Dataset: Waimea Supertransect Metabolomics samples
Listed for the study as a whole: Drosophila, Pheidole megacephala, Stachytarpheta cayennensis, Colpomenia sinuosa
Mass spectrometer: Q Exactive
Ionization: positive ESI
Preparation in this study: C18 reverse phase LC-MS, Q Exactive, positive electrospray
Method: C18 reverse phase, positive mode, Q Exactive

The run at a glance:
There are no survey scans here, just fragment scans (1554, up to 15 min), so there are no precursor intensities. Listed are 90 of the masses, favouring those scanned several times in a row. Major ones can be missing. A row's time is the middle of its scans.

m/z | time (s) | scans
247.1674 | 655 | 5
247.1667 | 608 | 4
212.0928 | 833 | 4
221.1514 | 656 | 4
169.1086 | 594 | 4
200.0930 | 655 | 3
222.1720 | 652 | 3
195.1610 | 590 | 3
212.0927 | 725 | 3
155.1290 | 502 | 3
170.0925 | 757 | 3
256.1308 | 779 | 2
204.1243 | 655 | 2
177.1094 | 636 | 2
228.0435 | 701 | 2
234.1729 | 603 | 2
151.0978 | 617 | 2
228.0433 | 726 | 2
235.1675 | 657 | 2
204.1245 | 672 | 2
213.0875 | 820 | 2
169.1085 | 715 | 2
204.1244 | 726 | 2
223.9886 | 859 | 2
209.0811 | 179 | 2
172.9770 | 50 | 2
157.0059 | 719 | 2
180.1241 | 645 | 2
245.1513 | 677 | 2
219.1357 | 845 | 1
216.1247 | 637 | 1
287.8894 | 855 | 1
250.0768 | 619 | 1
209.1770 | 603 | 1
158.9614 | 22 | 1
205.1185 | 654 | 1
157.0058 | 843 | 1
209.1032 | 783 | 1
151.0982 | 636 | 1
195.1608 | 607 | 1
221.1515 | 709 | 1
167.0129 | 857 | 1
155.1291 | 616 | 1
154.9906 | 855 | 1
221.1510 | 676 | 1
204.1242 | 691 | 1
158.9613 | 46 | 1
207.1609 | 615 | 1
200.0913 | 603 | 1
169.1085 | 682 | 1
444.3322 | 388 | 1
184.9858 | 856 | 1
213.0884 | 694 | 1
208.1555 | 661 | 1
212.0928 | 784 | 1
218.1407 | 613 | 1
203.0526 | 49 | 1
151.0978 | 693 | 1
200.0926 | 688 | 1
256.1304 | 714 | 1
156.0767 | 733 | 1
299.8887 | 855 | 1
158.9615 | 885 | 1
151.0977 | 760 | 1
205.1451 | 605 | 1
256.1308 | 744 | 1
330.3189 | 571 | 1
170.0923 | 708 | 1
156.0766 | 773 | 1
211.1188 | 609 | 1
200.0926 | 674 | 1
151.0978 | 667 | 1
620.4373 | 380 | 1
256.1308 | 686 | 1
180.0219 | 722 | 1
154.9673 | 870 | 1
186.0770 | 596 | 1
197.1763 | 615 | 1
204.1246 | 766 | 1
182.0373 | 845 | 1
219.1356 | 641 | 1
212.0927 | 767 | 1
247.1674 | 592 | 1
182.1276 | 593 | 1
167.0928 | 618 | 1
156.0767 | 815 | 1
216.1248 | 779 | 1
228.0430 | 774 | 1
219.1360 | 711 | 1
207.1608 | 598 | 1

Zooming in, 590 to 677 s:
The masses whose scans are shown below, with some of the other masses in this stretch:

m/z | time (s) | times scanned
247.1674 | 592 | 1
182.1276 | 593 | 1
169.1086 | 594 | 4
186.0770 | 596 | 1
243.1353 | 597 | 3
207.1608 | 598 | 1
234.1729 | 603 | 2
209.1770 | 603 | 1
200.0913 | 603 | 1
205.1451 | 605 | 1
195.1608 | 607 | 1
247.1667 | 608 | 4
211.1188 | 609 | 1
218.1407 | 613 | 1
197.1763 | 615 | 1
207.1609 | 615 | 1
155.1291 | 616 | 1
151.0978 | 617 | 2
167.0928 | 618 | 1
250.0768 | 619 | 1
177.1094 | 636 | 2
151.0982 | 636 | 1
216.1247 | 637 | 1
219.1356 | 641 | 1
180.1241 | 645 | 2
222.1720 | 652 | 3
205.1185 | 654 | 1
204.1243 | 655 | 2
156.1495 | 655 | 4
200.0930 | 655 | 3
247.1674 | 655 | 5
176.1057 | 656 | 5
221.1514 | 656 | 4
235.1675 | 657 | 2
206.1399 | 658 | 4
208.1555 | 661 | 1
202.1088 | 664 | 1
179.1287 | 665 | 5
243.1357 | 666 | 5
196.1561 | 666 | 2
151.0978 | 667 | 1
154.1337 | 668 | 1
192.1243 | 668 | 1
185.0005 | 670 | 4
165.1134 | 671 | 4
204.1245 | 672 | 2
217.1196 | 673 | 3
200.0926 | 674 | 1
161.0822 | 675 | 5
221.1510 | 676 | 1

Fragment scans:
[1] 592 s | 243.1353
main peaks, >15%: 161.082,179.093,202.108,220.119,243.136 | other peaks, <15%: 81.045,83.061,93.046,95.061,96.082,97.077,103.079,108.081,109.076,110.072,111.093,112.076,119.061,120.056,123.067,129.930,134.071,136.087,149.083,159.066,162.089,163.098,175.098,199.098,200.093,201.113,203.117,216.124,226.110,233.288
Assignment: Neutral losses: NH3 to 226.110. Low-mass fragments fit 161.082 C7H13O4+, 120.056 C6H6N3+, 110.072 C5H8N3+. Formula: undetermined. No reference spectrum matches.

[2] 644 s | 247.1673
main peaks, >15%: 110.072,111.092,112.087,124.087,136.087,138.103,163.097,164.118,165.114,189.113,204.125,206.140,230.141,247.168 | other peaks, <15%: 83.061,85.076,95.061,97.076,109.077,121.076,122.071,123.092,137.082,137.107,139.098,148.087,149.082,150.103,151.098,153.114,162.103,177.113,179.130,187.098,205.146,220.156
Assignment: The ion is C12H19N6+. This ion alone may not settle the call. Estimated probability 0.94.
Annotated peaks:
- 83.061 C4H7N2+
- 85.076 C4H9N2+
- 95.061 C5H7N2+
- 97.076 C5H9N2+
- 109.077 C6H9N2+
- 110.072 C5H8N3+
- 111.092 C6H11N2+
- 112.087 C5H10N3+
- 121.076 C7H9N2+
- 123.092 C7H11N2+
- 137.082 C6H9N4+
- 138.103 C7H12N3+
- 139.098 C6H11N4+
- 148.087 C8H10N3+ (C4H9N3 lost)
- 149.082 C7H9N4+ (C5H10N2 lost)
- 150.103 C8H12N3+ (C4H7N3 lost)
- 151.098 C7H11N4+ (C5H8N2 lost)
- 153.114 C7H13N4+ (C5H6N2 lost)
- 162.103 C9H12N3+ (C3H7N3 lost)
- 165.114 C8H13N4+ (C4H6N2 lost)
- 179.130 C9H15N4+ (C3H4N2 lost)
- 187.098 C10H11N4+ (C2H8N2 lost)
- 204.125 C10H14N5+ (C2H5N lost)
- 205.146 C11H17N4+ (CH2N2 lost)
- 220.156 C11H18N5+ (HCN lost)
- 230.141 C12H16N5+ (NH3 lost)
- 247.168 C12H19N6+ precursor

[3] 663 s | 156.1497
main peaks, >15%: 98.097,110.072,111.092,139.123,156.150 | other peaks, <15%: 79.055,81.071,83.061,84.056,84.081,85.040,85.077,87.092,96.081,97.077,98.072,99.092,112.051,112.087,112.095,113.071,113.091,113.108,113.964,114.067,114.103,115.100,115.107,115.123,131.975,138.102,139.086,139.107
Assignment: Ion C8H18N3+, likely [M+H]+ of C8H17N3; structure open. Estimated probability 0.82.
Annotated peaks:
- 85.077 C4H9N2+ (C4H9N lost)
- 96.081 C6H10N+ (C2H8N2 lost)
- 97.077 C5H9N2+ (C3H9N lost)
- 98.097 C6H12N+ (C2H6N2 lost)
- 111.092 C6H11N2+ (C2H7N lost)
- 112.087 C5H10N3+ (C3H8 lost)
- 113.108 C6H13N2+ (C2H5N lost)
- 114.103 C5H12N3+ (C3H6 lost)
- 139.123 C8H15N2+ (NH3 lost)
- 156.150 C8H18N3+ precursor

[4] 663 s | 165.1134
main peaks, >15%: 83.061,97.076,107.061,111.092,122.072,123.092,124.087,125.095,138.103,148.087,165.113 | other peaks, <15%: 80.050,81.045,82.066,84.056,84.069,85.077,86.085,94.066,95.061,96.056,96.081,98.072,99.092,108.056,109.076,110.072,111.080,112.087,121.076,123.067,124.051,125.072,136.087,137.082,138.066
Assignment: The ion at 83.061 would be the monomer if this is a proton-bound dimer. Neutral losses: NH3 to 148.087, HCN to 138.103. Low-mass fragments fit 123.092 C7H11N2+, 121.076 C7H9N2+, 112.087 C5H10N3+, 111.092 C6H11N2+, 110.072 C5H8N3+, 109.076 C6H9N2+, 107.061 C6H7N2+, 99.092 C5H11N2+, 98.072 C4H8N3+, 97.076 C5H9N2+, 96.056 C4H6N3+, 95.061 C5H7N2+, 94.066 C6H8N+, 85.077 C4H9N2+, 83.061 C4H7N2+, 82.066 C5H8N+, 81.045 C4H5N2+, 80.050 C5H6N+. Formula: undetermined. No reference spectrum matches.

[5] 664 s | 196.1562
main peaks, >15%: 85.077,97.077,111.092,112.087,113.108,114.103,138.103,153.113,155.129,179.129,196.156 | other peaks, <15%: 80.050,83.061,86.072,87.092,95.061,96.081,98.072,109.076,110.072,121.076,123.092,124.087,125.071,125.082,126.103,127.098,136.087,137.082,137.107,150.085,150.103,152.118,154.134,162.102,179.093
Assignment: Best ion formula, uncertain: C9H18N5+. Estimated probability 0.73.
Annotated peaks:
- 85.077 C4H9N2+
- 87.092 C4H11N2+
- 95.061 C5H7N2+
- 97.077 C5H9N2+ (C4H9N3 lost)
- 109.076 C6H9N2+ (C3H9N3 lost)
- 110.072 C5H8N3+ (C4H10N2 lost)
- 111.092 C6H11N2+ (C3H7N3 lost)
- 112.087 C5H10N3+ (C4H8N2 lost)
- 113.108 C6H13N2+ (C3H5N3 lost)
- 114.103 C5H12N3+ (C4H6N2 lost)
- 126.103 C6H12N3+ (C3H6N2 lost)
- 127.098 C5H11N4+ (C4H7N lost)
- 138.103 C7H12N3+ (C2H6N2 lost)
- 155.129 C7H15N4+ (C2H3N lost)
- 196.156 C9H18N5+ precursor

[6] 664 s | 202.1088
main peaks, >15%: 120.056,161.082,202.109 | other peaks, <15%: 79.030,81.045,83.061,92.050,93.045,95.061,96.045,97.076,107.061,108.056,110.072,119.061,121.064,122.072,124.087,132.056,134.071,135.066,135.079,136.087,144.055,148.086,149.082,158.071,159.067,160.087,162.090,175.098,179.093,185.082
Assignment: Low-mass fragments fit 120.056 C6H6N3+, 93.045 C5H5N2+. Candidate ion formulas, none certain: C9H16NO4+ 0.35. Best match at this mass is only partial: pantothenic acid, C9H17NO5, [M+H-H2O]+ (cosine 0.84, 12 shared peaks).

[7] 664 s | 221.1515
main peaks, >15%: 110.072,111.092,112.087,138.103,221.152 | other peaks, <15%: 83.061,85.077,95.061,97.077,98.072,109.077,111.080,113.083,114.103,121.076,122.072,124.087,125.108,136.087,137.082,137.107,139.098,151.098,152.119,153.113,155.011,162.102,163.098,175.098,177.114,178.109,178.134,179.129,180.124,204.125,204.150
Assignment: Ion C10H17N6+, likely [M+H]+ of C10H16N6; structure open. Estimated probability 0.84.
Annotated peaks:
- 85.077 C4H9N2+
- 95.061 C5H7N2+
- 97.077 C5H9N2+
- 109.077 C6H9N2+
- 110.072 C5H8N3+
- 111.092 C6H11N2+
- 112.087 C5H10N3+
- 137.082 C6H9N4+ (C4H8N2 lost)
- 138.103 C7H12N3+ (C3H5N3 lost)
- 139.098 C6H11N4+ (C4H6N2 lost)
- 153.113 C7H13N4+ (C3H4N2 lost)
- 204.125 C10H14N5+ (NH3 lost)
- 221.152 C10H17N6+ precursor

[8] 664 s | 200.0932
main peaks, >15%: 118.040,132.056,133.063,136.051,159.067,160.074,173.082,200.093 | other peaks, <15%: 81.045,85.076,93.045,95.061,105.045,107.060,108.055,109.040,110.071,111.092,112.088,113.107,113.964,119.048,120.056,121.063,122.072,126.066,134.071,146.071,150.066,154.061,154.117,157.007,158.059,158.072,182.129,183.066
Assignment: Neutral losses: HCN to 173.082. Low-mass fragments fit 120.056 C6H6N3+, 118.040 C6H4N3+, 111.092 C6H11N2+, 105.045 C6H5N2+. Formula: undetermined. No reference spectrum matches.

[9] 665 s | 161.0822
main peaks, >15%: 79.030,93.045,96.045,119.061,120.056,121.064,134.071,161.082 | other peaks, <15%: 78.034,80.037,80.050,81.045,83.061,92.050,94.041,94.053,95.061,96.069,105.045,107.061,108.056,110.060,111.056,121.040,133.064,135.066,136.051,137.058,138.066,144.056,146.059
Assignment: Low-mass fragments fit 120.056 C6H6N3+, 119.061 C7H7N2+, 108.056 C5H6N3+, 107.061 C6H7N2+, 96.045 C5H6NO+, 95.061 C5H7N2+, 93.045 C5H5N2+, 92.050 C6H6N+, 79.030 C4H3N2+. Formula: undetermined. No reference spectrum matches.

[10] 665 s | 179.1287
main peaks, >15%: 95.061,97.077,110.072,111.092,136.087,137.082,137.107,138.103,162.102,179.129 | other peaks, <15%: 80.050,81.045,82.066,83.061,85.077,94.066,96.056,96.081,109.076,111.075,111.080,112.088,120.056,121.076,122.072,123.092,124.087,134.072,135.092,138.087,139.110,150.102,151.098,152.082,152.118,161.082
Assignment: Neutral losses: NH3 to 162.102, C3H6 to 137.082. Low-mass fragments fit 135.092 C8H11N2+, 121.076 C7H9N2+, 120.056 C6H6N3+, 112.088 C5H10N3+, 111.092 C6H11N2+, 110.072 C5H8N3+, 109.076 C6H9N2+, 97.077 C5H9N2+, 96.081 C6H10N+, 96.056 C4H6N3+, 95.061 C5H7N2+, 94.066 C6H8N+, 83.061 C4H7N2+. Possible markers: 110.072 (histidine immonium). Formula: undetermined. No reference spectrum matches.

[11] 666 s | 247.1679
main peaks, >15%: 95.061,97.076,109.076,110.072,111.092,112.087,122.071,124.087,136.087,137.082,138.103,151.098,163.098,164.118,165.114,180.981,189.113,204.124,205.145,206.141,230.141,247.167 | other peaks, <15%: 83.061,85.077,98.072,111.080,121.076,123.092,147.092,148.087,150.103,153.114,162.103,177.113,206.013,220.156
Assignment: Best ion formula, uncertain: C12H19N6+. Estimated probability 0.78.
Annotated peaks:
- 83.061 C4H7N2+
- 85.077 C4H9N2+
- 95.061 C5H7N2+
- 97.076 C5H9N2+
- 98.072 C4H8N3+
- 109.076 C6H9N2+
- 110.072 C5H8N3+
- 111.092 C6H11N2+
- 112.087 C5H10N3+
- 121.076 C7H9N2+
- 123.092 C7H11N2+
- 137.082 C6H9N4+
- 138.103 C7H12N3+
- 147.092 C9H11N2+
- 148.087 C8H10N3+ (C4H9N3 lost)
- 150.103 C8H12N3+ (C4H7N3 lost)
- 151.098 C7H11N4+ (C5H8N2 lost)
- 153.114 C7H13N4+ (C5H6N2 lost)
- 162.103 C9H12N3+ (C3H7N3 lost)
- 163.098 C8H11N4+ (C4H8N2 lost)
- 164.118 C9H14N3+ (C3H5N3 lost)
- 165.114 C8H13N4+ (C4H6N2 lost)
- 205.145 C11H17N4+ (CH2N2 lost)
- 206.141 C10H16N5+ (C2H3N lost)
- 220.156 C11H18N5+ (HCN lost)
- 230.141 C12H16N5+ (NH3 lost)
- 247.167 C12H19N6+ precursor

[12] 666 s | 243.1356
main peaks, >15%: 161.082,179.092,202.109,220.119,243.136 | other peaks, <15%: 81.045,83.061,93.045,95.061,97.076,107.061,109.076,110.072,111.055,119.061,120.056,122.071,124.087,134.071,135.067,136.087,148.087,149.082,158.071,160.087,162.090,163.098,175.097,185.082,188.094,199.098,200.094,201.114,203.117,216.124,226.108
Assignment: Best ion formula, uncertain: C12H15N6+. This ion alone may not settle the call.

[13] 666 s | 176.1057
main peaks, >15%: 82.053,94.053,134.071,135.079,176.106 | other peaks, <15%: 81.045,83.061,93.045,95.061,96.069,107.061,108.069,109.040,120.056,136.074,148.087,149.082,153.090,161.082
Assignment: Low-mass fragments fit 161.082 C7H13O4+. Formula: undetermined. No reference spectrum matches.

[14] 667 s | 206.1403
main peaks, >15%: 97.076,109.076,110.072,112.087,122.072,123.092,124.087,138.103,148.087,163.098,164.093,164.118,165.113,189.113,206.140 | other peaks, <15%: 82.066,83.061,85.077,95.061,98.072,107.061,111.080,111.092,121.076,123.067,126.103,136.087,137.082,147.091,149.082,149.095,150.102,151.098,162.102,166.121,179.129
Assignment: The ion is C10H16N5+. Estimated probability 0.97.
Annotated peaks:
- 82.066 C5H8N+
- 83.061 C4H7N2+
- 85.077 C4H9N2+
- 95.061 C5H7N2+
- 97.076 C5H9N2+
- 98.072 C4H8N3+
- 107.061 C6H7N2+ (C4H9N3 lost)
- 109.076 C6H9N2+ (C4H7N3 lost)
- 110.072 C5H8N3+ (C5H8N2 lost)
- 111.092 C6H11N2+ (C4H5N3 lost)
- 112.087 C5H10N3+ (C5H6N2 lost)
- 121.076 C7H9N2+ (C3H7N3 lost)
- 123.067 C5H7N4+ (C5H9N lost)
- 123.092 C7H11N2+ (C3H5N3 lost)
- 126.103 C6H12N3+ (C4H4N2 lost)
- 137.082 C6H9N4+ (C4H7N lost)
- 138.103 C7H12N3+ (C3H4N2 lost)
- 148.087 C8H10N3+ (C2H6N2 lost)
- 149.095 C8H11N3+•
- 151.098 C7H11N4+ (C3H5N lost)
- 164.093 C7H10N5+ (C3H6 lost)
- 206.140 C10H16N5+ precursor

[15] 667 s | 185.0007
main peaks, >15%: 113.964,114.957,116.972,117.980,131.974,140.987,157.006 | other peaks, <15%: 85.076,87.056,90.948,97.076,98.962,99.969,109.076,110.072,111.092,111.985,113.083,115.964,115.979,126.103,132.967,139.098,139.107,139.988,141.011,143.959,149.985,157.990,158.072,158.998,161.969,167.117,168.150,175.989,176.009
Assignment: Likely inorganic or metal-containing ion. Estimated probability 0.80.

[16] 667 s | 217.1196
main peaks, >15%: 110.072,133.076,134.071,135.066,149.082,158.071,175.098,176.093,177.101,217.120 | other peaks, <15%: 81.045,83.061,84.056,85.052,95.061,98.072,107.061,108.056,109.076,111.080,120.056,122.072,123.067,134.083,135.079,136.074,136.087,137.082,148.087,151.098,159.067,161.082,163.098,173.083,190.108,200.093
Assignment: Neutral losses: NH3 to 200.093, HCN to 190.108. Low-mass fragments fit 161.082 C7H13O4+, 123.067 C5H7N4+, 110.072 C5H8N3+, 108.056 C5H6N3+, 95.061 C5H7N2+, 84.056 C3H6N3+, 81.045 C4H5N2+. Possible markers: 110.072 (histidine immonium). Formula: undetermined. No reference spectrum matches.

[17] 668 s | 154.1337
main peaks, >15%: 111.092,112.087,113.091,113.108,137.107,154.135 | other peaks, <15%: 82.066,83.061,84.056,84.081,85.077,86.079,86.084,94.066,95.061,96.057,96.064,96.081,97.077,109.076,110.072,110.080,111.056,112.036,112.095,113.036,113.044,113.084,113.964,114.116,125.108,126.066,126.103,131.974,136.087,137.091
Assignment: The ion is C8H16N3+. Estimated probability 0.91.
Annotated peaks:
- 83.061 C4H7N2+ (C4H9N lost)
- 85.077 C4H9N2+ (C4H7N lost)
- 95.061 C5H7N2+ (C3H9N lost)
- 96.081 C6H10N+ (C2H6N2 lost)
- 97.077 C5H9N2+ (C3H7N lost)
- 109.076 C6H9N2+ (C2H7N lost)
- 111.092 C6H11N2+ (C2H5N lost)
- 112.087 C5H10N3+ (C3H6 lost)
- 113.108 C6H13N2+ (C2H3N lost)
- 137.107 C8H13N2+ (NH3 lost)
- 154.135 C8H16N3+ precursor

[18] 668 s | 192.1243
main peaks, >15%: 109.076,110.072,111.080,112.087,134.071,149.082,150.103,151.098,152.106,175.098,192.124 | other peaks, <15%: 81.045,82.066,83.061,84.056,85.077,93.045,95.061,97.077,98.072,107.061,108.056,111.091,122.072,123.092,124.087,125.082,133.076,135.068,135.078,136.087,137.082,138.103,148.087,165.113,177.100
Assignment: Neutral losses: NH3 to 175.098, HCN to 165.113. Low-mass fragments fit 165.113 C7H17O4+, 137.082 C5H13O4+, 125.082 C5H9N4+, 112.087 C5H10N3+, 110.072 C5H8N3+, 109.076 C6H9N2+, 108.056 C5H6N3+, 107.061 C6H7N2+, 98.072 C4H8N3+, 97.077 C5H9N2+, 95.061 C5H7N2+, 85.077 C4H9N2+, 84.056 C3H6N3+, 83.061 C4H7N2+, 81.045 C4H5N2+. Possible markers: 110.072 (histidine immonium). Formula: undetermined. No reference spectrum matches.

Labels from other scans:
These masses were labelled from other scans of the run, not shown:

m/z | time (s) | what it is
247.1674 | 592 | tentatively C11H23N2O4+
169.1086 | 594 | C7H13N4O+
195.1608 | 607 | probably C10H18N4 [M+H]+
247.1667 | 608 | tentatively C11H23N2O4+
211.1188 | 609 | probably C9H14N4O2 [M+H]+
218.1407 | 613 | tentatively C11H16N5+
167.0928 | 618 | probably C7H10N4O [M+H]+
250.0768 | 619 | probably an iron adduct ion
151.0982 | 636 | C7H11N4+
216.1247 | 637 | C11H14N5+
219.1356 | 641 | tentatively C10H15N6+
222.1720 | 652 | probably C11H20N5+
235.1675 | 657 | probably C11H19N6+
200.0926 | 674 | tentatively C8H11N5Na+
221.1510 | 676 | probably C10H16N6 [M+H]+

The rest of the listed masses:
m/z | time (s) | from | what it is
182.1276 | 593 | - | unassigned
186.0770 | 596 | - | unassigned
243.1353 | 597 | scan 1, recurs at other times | unassigned (perhaps background, or a peak's tail)
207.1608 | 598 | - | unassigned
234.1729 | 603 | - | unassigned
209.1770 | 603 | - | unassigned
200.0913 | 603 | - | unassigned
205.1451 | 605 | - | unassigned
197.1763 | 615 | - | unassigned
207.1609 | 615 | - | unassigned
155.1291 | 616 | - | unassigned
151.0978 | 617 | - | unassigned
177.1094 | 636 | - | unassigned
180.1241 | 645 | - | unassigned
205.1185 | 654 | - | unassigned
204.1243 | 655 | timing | probably [M+H-NH3]+ of the molecule that gives 221.1514 (C10H16N6)
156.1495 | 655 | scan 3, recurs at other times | probably C8H17N3 [M+H]+ (perhaps background, or a peak's tail)
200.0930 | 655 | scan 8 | unassigned
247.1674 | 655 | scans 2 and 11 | probably C12H19N6+
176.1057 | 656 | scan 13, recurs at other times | unassigned (perhaps background, or a peak's tail)
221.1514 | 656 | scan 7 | probably C10H16N6 [M+H]+
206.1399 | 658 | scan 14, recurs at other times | C10H16N5+ (perhaps background, or a peak's tail)
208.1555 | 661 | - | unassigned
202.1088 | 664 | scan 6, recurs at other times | unassigned (perhaps background, or a peak's tail)
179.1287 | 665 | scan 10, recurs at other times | unassigned (perhaps background, or a peak's tail)
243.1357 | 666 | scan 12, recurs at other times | tentatively C12H15N6+ (perhaps background, or a peak's tail)
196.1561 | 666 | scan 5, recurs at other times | tentatively C9H18N5+ (perhaps background, or a peak's tail)
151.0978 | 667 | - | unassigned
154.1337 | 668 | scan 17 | C8H16N3+
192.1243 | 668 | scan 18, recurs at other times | unassigned (perhaps background, or a peak's tail)
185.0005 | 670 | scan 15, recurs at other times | probably an inorganic or metal-containing ion (perhaps background, or a peak's tail)
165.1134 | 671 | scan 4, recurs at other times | unassigned (perhaps background, or a peak's tail)
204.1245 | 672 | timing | probably [M+H-NH3]+ of the molecule that gives 221.1510 (C10H16N6)
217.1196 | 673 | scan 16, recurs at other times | unassigned (perhaps background, or a peak's tail)
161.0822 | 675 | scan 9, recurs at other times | unassigned (perhaps background, or a peak's tail)

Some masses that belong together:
- At 656 s, 2 masses probably come from one molecule, C10H16N6: 221.1514 [M+H]+ and 204.1243 [M+H-NH3]+.
- At 676 s, 2 masses probably come from one molecule, C10H16N6: 221.1510 [M+H]+ and 204.1245 [M+H-NH3]+.